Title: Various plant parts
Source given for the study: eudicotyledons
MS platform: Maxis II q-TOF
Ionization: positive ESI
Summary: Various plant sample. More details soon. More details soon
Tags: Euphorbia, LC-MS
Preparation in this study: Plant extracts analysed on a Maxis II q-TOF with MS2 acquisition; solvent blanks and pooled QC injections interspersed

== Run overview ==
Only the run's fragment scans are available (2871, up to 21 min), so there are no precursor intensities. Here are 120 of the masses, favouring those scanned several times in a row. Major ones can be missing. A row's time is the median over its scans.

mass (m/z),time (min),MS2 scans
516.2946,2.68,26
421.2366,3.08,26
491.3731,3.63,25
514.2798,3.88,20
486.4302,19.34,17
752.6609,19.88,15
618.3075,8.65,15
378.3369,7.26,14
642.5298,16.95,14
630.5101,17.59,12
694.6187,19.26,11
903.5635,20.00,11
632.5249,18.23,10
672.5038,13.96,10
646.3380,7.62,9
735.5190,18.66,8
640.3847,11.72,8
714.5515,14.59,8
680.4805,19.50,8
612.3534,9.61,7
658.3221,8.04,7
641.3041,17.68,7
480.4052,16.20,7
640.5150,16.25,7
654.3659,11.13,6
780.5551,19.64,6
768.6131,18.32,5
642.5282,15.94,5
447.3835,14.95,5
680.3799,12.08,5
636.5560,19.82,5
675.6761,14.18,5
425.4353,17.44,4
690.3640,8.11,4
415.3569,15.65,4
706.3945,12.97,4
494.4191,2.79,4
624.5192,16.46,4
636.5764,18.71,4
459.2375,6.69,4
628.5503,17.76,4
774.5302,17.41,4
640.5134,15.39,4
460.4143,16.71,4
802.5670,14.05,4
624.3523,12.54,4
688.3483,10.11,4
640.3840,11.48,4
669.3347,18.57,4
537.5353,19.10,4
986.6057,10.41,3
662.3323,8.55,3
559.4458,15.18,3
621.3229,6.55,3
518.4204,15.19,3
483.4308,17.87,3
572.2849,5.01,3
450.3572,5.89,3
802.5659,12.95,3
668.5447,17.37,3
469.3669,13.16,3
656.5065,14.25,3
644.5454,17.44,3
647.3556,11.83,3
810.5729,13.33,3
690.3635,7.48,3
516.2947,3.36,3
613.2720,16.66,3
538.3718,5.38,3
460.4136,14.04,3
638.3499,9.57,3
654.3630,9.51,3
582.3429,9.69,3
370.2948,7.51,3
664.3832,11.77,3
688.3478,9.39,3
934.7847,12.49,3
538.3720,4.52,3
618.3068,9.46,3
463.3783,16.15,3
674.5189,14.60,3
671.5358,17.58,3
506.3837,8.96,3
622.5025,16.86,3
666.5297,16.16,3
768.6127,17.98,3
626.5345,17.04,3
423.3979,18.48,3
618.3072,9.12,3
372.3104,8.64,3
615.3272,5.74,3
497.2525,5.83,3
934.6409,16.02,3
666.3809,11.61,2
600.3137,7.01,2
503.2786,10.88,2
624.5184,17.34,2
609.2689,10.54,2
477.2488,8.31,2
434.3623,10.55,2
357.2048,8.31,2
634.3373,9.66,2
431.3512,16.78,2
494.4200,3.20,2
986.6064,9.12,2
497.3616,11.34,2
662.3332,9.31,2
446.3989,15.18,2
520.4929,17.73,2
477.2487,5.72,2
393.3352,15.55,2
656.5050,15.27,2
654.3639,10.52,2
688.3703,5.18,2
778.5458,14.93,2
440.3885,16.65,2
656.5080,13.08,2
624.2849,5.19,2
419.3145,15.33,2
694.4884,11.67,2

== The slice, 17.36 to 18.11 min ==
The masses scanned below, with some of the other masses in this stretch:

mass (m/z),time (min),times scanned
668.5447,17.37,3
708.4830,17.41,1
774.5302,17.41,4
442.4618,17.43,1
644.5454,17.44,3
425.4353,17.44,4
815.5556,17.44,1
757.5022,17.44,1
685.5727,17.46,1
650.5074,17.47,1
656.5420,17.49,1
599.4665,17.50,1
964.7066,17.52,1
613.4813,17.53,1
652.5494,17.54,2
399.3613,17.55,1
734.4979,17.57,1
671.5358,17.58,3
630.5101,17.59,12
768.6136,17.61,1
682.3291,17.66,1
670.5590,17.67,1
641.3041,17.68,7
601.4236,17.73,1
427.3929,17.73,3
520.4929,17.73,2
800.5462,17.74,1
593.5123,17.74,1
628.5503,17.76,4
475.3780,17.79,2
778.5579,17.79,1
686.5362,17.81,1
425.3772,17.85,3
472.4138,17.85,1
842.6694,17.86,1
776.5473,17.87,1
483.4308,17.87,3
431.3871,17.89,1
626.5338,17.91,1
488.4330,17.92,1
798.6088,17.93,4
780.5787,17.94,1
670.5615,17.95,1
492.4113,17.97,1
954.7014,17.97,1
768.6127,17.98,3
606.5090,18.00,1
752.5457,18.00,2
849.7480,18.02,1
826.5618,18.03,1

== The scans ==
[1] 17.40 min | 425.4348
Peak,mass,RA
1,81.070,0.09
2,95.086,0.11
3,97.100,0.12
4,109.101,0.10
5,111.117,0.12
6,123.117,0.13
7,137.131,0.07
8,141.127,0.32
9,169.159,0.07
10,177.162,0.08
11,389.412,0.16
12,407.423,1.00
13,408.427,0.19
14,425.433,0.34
The ion is C28H57O2+. (p = 0.99).
Assigned peaks:
  81.070 C6H9+
  95.086 C7H11+
  97.100 C7H13+
  109.101 C8H13+
  111.117 C8H15+
  123.117 C9H15+
  137.131 C10H17+
  141.127 C9H17O+
  169.159 C11H21O+
  177.162 C13H21+
  389.412 C28H53+ (2 H2O lost)
  407.423 C28H55O+ (H2O lost)
  425.433 C28H57O2+ (precursor)

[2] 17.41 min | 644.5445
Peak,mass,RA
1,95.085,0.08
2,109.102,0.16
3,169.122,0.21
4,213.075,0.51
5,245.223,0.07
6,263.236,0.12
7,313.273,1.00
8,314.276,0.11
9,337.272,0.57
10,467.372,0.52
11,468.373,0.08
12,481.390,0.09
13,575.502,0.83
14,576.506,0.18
Best ion formula, uncertain: C37H74NO7+.
Assigned peaks:
  95.085 C7H11+
  109.102 C8H13+
  169.122 C10H17O2+
  213.075 C10H13O5+
  263.236 C18H31O+
  313.273 C19H37O3+
  337.272 C21H37O3+

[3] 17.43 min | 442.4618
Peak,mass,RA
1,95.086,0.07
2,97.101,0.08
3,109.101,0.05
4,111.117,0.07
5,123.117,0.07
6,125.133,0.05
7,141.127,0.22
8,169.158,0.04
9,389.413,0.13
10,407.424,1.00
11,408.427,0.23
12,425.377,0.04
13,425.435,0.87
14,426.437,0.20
C28H60NO2+; most likely C28H56O2 as [M+NH4]+. No structure assigned. (p = 0.93).
Assigned peaks:
  95.086 C7H11+
  97.101 C7H13+
  109.101 C8H13+
  111.117 C8H15+
  123.117 C9H15+
  125.133 C9H17+
  141.127 C9H17O+
  169.158 C11H21O+
  389.413 C28H53+ (2 H2O + NH3 lost)
  407.424 C28H55O+ (H2O + NH3 lost)
  425.435 C28H57O2+ (NH3 lost)

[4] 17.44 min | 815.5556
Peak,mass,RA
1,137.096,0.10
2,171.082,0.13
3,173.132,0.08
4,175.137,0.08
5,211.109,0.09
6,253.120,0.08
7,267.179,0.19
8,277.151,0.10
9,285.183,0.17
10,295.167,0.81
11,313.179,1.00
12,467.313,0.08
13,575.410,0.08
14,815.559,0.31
By mass alone: 173.132 C13H17+.

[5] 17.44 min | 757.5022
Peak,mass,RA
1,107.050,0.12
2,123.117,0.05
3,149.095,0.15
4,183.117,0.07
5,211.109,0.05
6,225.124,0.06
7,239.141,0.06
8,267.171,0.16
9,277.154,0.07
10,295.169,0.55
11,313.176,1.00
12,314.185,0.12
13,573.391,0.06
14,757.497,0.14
By mass alone: 123.117 C9H15+, 107.050 C7H7O+.

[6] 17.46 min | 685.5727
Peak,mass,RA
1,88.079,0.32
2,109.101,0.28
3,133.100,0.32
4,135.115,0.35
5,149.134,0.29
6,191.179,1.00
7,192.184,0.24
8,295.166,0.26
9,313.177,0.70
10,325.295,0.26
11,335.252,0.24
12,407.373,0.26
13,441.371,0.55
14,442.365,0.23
Best ion formula, uncertain: C44H77O5+.

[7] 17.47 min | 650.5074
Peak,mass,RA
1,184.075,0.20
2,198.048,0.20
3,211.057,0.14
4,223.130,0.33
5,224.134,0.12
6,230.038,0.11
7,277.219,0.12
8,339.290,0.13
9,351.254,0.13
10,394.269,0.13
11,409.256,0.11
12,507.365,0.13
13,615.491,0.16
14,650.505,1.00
Unknown.

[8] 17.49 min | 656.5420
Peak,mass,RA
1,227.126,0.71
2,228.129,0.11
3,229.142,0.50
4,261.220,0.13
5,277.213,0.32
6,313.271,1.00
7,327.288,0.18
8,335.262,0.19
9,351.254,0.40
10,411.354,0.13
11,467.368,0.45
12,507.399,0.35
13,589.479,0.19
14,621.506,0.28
Best ion formula, uncertain: C38H74NO7+. A better scan would help confirm this. (p = 0.75).
Assigned peaks:
  227.126 C12H19O4+
  229.142 C12H21O4+
  261.220 C18H29O+
  313.271 C19H37O3+
  327.288 C20H39O3+
  351.254 C24H33NO+•
  467.368 C28H51O5+ (C10H23NO2 lost)
  589.479 C37H65O5+
  621.506 C38H69O6+ (H2O + NH3 lost)

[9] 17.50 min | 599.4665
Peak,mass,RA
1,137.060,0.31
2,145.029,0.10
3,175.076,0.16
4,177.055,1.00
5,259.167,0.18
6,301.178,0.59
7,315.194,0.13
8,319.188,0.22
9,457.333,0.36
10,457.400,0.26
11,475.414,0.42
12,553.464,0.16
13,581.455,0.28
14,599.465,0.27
C38H63O5+; most likely C38H62O5 as [M+H]+. No structure assigned. (p = 0.94).
Assigned peaks:
  175.076 C11H11O2+
  177.055 C10H9O3+
  259.167 C17H23O2+
  301.178 C19H25O3+
  315.194 C20H27O3+
  319.188 C19H27O4+
  457.400 C31H53O2+ (C7H10O3 lost)
  475.414 C31H55O3+ (C7H8O2 lost)
  581.455 C38H61O4+ (H2O lost)
  599.465 C38H63O5+ (precursor)

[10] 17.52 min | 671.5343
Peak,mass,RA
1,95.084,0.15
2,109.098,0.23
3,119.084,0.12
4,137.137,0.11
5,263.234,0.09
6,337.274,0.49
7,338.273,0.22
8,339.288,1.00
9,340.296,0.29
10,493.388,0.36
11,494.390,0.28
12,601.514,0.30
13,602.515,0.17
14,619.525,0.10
Best ion formula, uncertain: C41H71N2O5+. Another ion of the same compound would help confirm this. (p = 0.69).
Assigned peaks:
  263.234 C18H31O+
  337.274 C21H37O3+
  339.288 C21H39O3+
  493.388 C30H53O5+ (C11H18N2 lost)
  601.514 C39H69O4+ (C2H2N2O lost)

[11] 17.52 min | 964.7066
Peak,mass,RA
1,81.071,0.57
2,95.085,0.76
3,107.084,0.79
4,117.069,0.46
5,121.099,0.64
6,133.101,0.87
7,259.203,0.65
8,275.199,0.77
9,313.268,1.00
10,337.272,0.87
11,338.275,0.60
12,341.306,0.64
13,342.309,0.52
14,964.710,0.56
Best ion formula, uncertain: C55H98NO12+. (p = 0.52).
Assigned peaks:
  95.085 C7H11+
  107.084 C8H11+
  117.069 C9H9+
  259.203 C18H27O+
  275.199 C18H27O2+
  337.272 C21H37O3+
  341.306 C24H39N+•
  964.710 C55H98NO12+ (precursor)

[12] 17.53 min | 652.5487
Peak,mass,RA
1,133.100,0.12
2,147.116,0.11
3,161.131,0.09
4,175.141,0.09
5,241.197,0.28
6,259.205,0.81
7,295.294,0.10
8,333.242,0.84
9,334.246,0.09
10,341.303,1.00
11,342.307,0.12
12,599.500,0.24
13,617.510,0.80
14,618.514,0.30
Best ion formula, uncertain: C39H74NO6+.
Assigned peaks:
  147.116 C11H15+
  161.131 C12H17+
  259.205 C18H27O+
  333.242 C21H33O3+
  341.303 C21H41O3+
  599.500 C39H67O4+ (2 H2O + NH3 lost)
  617.510 C39H69O5+ (H2O + NH3 lost)

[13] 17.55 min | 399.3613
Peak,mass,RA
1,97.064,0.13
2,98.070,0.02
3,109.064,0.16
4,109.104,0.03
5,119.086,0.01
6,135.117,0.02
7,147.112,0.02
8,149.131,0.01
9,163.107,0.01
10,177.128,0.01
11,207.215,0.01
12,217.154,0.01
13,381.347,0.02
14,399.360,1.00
C28H47O+; most likely C28H46O as [M+H]+. No structure assigned. (p = 0.85).
Chance of each structure for C28H46O [M+H]+:
  0.20 CCC(C)CCCC(C)C1CCC2C3CCC4=CC(=O)CCC4(C)C3CCC12C
  0.07 campest-4-en-3-one, CC(C)C(C)CCC(C)C1CCC2C3CCC4=CC(=O)CCC4(C)C3CCC12C
  0.05 CC(C)CCCC(C)C1CCC2C3C(C)CC4=CC(=O)CCC4(C)C3CCC12C
  0.04 CC(C)CCCC(C)C1CCC2(C)C3CCC4=CC(=O)CCC4(C)C3CCC12C
  0.04 CCC(CCCC(C)C)C1CCC2C3CCC4=CC(=O)CCC4(C)C3CCC12C
  0.60 not listed
Assigned peaks:
  97.064 C6H9O+
  109.064 C7H9O+
  135.117 C10H15+
  177.128 C12H17O+
  399.360 C28H47O+ (precursor)

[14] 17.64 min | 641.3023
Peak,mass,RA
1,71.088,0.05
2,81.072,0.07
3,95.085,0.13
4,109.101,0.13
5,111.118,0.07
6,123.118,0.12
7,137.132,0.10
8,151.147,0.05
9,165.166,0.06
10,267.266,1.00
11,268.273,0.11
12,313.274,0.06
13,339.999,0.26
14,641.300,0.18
By mass alone: 151.147 C11H19+, 137.132 C10H17+, 109.101 C8H13+, 95.085 C7H11+.

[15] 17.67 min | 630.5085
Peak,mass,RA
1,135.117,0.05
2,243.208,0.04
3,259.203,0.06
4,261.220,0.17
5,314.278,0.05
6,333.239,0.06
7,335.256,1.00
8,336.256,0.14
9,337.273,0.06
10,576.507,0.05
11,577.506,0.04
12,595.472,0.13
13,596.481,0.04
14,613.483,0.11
diacylglycerol; DG 18:3_18:3; C39H64O5; [M+NH4]+. Double-bond positions are not determined.
Assigned peaks:
  135.117 C10H15+
  259.203 C18H27O+
  261.220 C18H29O+
  333.239 C21H33O3+
  335.256 C21H35O3+
  337.273 C21H37O3+
  595.472 C39H63O4+ (H2O + NH3 lost)
  613.483 C39H65O5+ (NH3 lost)

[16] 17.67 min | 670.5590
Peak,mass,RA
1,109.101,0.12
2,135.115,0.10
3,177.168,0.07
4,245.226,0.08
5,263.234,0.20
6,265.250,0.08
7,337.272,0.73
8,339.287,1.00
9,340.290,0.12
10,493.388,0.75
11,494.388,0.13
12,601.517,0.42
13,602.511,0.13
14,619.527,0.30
Best ion formula, uncertain: C39H76NO7+.
Assigned peaks:
  109.101 C8H13+
  135.115 C10H15+
  245.226 C18H29+
  263.234 C18H31O+
  337.272 C21H37O3+
  339.287 C21H39O3+
  602.511 C38H68NO4+

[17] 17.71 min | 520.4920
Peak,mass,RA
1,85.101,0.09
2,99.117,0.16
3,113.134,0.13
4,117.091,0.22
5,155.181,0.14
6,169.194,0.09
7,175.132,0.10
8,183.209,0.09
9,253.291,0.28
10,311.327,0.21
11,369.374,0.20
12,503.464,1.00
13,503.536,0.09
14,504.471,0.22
C30H66NO5+; most likely C30H62O5 as [M+NH4]+. No structure assigned. (p = 0.94).
Chance of each structure for C30H62O5 [M+NH4]+:
  0.13 CCCCCCCCCCCCCCCCCCOCC(C)OCC(C)OCC(C)OCC(C)O
  0.04 2-[2-[2-(2-octadecoxypropoxy)propoxy]propoxy]propan-1-ol, CCCCCCCCCCCCCCCCCCOC(C)COC(C)COC(C)COC(C)CO
  0.83 not listed
Assigned peaks:
  85.101 C6H13+
  99.117 C7H15+
  117.091 C6H13O2+
  169.194 C12H25+
  175.132 C9H19O3+
  183.209 C13H27+
  503.464 C30H63O5+ (NH3 lost)

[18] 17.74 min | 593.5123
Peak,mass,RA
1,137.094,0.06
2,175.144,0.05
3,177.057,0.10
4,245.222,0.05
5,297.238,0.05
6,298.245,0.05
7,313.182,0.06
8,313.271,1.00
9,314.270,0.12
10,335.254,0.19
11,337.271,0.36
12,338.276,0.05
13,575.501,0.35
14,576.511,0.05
Best ion formula, uncertain: C37H69O5+.
Assigned peaks:
  313.271 C19H37O3+
  337.271 C21H37O3+
  575.501 C37H67O4+ (H2O lost)

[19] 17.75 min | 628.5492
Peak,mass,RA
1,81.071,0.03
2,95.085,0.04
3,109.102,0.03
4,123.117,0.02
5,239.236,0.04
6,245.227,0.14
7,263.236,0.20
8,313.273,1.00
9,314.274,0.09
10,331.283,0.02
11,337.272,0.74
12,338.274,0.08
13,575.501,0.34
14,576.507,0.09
Best ion formula, uncertain: C37H74NO6+.
Assigned peaks:
  245.227 C18H29+
  263.236 C18H31O+
  313.273 C19H37O3+
  337.272 C21H37O3+
  575.501 C37H67O4+ (2 H2O + NH3 lost)

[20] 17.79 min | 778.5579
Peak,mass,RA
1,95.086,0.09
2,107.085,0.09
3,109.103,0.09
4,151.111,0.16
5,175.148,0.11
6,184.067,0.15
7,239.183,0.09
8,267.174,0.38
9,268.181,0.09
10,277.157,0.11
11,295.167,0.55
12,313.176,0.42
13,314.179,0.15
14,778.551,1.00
By mass alone: 107.085 C8H11+, 95.086 C7H11+.

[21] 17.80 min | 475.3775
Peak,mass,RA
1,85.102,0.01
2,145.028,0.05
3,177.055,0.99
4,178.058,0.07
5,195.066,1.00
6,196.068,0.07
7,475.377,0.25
Tentatively icosyl (E)-3-(4-hydroxy-3-methoxyphenyl)prop-2-enoate, CCCCCCCCCCCCCCCCCCCCOC(=O)C=Cc1ccc(O)c(OC)c1 or a related isomer (C30H50O4, [M+H]+). (p = 0.66).
Assigned peaks:
  145.028 C9H5O2+
  177.055 C10H9O3+
  195.066 C10H11O4+
  475.377 C30H51O4+ (precursor)

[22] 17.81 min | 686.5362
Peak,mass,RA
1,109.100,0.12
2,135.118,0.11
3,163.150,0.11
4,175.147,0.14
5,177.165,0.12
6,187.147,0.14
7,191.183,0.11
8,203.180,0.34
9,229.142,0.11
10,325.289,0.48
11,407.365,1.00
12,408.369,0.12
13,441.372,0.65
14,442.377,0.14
Best ion formula, uncertain: C35H76NO11+. The call may need more than this one scan.

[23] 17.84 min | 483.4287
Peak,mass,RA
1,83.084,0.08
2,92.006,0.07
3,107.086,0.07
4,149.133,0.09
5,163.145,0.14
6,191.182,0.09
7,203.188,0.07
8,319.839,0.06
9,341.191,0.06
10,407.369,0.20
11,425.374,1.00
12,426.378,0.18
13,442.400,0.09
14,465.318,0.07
Best ion formula, uncertain: C32H55N2O+. A better scan would help confirm this. (p = 0.72).
Assigned peaks:
  83.084 C6H11+
  107.086 C8H11+
  149.133 C11H17+
  425.374 C30H49O+ (C2H6N2 lost)

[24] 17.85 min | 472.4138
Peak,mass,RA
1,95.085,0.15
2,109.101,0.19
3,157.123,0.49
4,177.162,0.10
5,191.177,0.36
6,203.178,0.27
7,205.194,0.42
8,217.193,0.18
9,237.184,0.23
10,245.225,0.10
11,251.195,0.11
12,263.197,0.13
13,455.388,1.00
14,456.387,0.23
Best ion formula, uncertain: C31H54NO2+. (p = 0.52).
Assigned peaks:
  95.085 C7H11+
  109.101 C8H13+
  157.123 C9H17O2+
  203.178 C15H23+
  205.194 C15H25+
  237.184 C15H25O2+
  245.225 C18H29+
  455.388 C31H51O2+ (NH3 lost)

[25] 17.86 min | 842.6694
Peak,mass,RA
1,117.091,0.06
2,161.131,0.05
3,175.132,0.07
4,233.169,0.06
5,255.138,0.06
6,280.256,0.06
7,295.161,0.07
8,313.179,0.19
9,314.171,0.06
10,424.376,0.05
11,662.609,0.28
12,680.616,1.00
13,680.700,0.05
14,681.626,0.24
The ion is C48H92NO10+. (p = 0.93).
Assigned peaks:
  117.091 C6H13O2+
  175.132 C9H19O3+
  255.138 C17H19O2+
  313.179 C20H25O3+
  424.376 C26H50NO3+
  662.609 C42H80NO4+ (C6H12O6 lost)
  680.616 C42H82NO5+ (C6H10O5 lost)

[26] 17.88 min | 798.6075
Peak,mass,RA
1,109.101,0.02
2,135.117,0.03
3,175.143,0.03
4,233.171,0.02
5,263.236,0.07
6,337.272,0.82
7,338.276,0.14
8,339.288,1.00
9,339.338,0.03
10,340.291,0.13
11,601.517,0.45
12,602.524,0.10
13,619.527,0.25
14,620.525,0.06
[M+NH4]+ of MGDG 18:1_18:2, C45H80O10 (rule-based lipid annotation).
Assigned peaks:
  263.236 C18H31O+
  337.272 C21H37O3+
  339.288 C21H39O3+
  601.517 C39H69O4+ (C6H15NO6 lost)
  619.527 C39H71O5+ (C6H13NO5 lost)
  620.525 C38H70NO5+ (C7H14O5 lost)

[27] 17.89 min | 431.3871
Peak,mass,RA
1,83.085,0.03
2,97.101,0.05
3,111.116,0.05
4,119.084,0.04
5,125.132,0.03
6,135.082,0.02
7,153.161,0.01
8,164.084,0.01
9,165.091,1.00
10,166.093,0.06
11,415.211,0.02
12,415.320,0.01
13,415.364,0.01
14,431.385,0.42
Tentatively alpha-Tocopherol, Cc1c(C)c2c(c(C)c1O)CCC(C)(CCCC(C)CCCC(C)CCCC(C)C)O2 or a related isomer (C29H50O2, [M+H]+). (p = 0.62).
Assigned peaks:
  97.101 C7H13+
  111.116 C8H15+
  165.091 C10H13O2+
  431.385 C29H51O2+ (precursor)

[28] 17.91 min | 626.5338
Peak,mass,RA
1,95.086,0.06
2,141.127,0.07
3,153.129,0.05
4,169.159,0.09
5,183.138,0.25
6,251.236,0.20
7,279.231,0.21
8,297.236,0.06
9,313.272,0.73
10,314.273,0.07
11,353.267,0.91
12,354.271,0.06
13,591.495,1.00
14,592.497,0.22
Best ion formula, uncertain: C37H72NO6+.
Assigned peaks:
  95.086 C7H11+
  141.127 C9H17O+
  169.159 C11H21O+
  183.138 C11H19O2+
  251.236 C17H31O+
  279.231 C18H31O2+
  313.272 C19H37O3+
  353.267 C21H37O4+
  591.495 C37H67O5+ (H2O + NH3 lost)

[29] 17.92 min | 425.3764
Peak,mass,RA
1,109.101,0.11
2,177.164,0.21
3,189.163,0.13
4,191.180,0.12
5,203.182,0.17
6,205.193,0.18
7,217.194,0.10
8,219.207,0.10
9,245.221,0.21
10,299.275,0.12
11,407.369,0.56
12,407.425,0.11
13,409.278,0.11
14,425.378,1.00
The ion is C30H49O+. A better scan would help confirm this.

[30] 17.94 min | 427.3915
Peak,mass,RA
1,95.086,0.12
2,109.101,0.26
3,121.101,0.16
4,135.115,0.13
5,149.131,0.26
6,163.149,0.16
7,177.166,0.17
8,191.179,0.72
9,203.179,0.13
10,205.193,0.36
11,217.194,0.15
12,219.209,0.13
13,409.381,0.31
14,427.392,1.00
C30H51O+; most likely C30H50O as [M+H]+. No structure assigned. (p = 0.87). Likely class: Prenol lipids.
Assigned peaks:
  95.086 C7H11+
  109.101 C8H13+
  135.115 C10H15+
  149.131 C11H17+
  163.149 C12H19+
  191.179 C14H23+
  203.179 C15H23+
  205.193 C15H25+
  217.194 C16H25+
  219.209 C16H27+
  409.381 C30H49+ (H2O lost)
  427.392 C30H51O+ (precursor)

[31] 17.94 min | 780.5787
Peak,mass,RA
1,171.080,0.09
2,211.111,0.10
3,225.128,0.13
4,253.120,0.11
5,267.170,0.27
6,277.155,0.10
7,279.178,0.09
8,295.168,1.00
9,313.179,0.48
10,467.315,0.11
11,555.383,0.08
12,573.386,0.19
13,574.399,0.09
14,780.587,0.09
No confident match or formula.

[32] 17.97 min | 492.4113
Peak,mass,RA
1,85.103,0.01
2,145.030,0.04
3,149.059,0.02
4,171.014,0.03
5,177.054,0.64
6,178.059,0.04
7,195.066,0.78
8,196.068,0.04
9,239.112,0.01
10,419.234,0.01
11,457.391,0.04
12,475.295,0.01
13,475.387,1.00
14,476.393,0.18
Ranked ion formulas (unconfirmed): C27H55N3NaO3+ 0.08.

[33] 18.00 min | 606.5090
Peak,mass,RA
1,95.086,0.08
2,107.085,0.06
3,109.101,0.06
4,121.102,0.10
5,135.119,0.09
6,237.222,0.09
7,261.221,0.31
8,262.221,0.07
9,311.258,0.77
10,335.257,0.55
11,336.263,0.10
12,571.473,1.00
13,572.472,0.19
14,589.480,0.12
The fragments point to diacylglycerol: DG 16:1_18:3, C37H64O5, [M+NH4]+.
Assigned peaks:
  95.086 C7H11+
  107.085 C8H11+
  109.101 C8H13+
  237.222 C16H29O+
  261.221 C18H29O+
  311.258 C19H35O3+
  335.257 C21H35O3+
  571.473 C37H63O4+ (H2O + NH3 lost)
  589.480 C37H65O5+ (NH3 lost)

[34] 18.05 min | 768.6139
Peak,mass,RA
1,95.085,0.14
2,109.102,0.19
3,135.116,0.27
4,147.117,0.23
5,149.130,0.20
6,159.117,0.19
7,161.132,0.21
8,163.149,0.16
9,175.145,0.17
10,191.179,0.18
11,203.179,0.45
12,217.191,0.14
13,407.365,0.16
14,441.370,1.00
C48H82NO6+; most likely C48H78O6 as [M+NH4]+. No structure assigned. (p = 0.86).
Assigned peaks:
  95.085 C7H11+
  135.116 C10H15+
  147.117 C11H15+
  159.117 C12H15+
  161.132 C12H17+
  191.179 C14H23+
  203.179 C15H23+
  407.365 C30H47+
  441.370 C30H49O2+

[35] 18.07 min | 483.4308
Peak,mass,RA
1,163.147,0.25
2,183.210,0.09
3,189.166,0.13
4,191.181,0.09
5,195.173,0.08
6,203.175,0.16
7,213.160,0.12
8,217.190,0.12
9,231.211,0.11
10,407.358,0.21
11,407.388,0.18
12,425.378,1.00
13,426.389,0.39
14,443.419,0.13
Best ion formula, uncertain: C32H55N2O+. A better scan would help confirm this.

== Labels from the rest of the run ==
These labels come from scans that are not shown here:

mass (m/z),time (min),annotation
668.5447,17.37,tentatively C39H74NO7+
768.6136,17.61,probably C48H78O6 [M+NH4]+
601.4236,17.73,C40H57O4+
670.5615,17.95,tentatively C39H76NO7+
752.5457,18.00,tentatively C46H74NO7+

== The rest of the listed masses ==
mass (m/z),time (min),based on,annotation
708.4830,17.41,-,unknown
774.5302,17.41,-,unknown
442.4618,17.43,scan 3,probably C28H56O2 [M+NH4]+
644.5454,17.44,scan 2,tentatively C37H74NO7+
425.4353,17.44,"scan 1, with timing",probably [M+H]+ of the molecule that gives 442.4618 (C28H56O2)
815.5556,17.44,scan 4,unknown
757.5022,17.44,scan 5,unknown
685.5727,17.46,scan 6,tentatively C44H77O5+
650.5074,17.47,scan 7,unknown
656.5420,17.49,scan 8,tentatively C38H74NO7+
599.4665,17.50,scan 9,probably C38H62O5 [M+H]+
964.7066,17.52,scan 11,tentatively C55H98NO12+
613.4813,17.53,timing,probably [M+H]+ of the molecule that gives 630.5101 (DG 18:3_18:3)
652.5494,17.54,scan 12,tentatively C39H74NO6+
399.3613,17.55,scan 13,probably C28H46O [M+H]+
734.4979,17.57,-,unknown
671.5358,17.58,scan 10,tentatively C41H71N2O5+
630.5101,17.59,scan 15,"DG 18:3_18:3, C39H64O5 [M+NH4]+"
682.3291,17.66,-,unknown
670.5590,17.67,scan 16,tentatively C39H76NO7+
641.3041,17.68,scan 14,unknown
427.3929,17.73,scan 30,probably C30H50O [M+H]+
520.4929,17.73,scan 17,probably C30H62O5 [M+NH4]+
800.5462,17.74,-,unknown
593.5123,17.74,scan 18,tentatively C37H69O5+
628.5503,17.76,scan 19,tentatively C37H74NO6+
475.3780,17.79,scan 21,"tentatively icosyl (E)-3-(4-hydroxy-3-methoxyphenyl)prop-2-enoate or an isomer, C30H50O4 [M+H]+"
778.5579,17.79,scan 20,unknown
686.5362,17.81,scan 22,tentatively C35H76NO11+
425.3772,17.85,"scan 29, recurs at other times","probably C30H49O+ (perhaps background, or a peak's tail)"
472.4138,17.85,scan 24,tentatively C31H54NO2+
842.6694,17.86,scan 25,C48H92NO10+
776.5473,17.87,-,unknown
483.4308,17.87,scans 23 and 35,tentatively C32H55N2O+
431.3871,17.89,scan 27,"tentatively alpha-Tocopherol or an isomer, C29H50O2 [M+H]+"
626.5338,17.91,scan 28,tentatively C37H72NO6+
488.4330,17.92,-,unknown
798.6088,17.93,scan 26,"MGDG 18:1_18:2, C45H80O10 [M+NH4]+"
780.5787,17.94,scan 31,unknown
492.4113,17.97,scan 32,unknown
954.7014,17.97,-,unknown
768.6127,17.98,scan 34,probably C48H78O6 [M+NH4]+
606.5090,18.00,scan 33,"DG 16:1_18:3, C37H64O5 [M+NH4]+"
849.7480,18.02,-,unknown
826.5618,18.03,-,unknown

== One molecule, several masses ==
- At 17.43 min, 2 masses probably come from one molecule, C28H56O2: 442.4618 [M+NH4]+ and 425.4353 [M+H]+.
- At 17.59 min, 2 masses probably come from one molecule, DG 18:3_18:3 (C39H64O5): 630.5101 [M+NH4]+ and 613.4813 [M+H]+.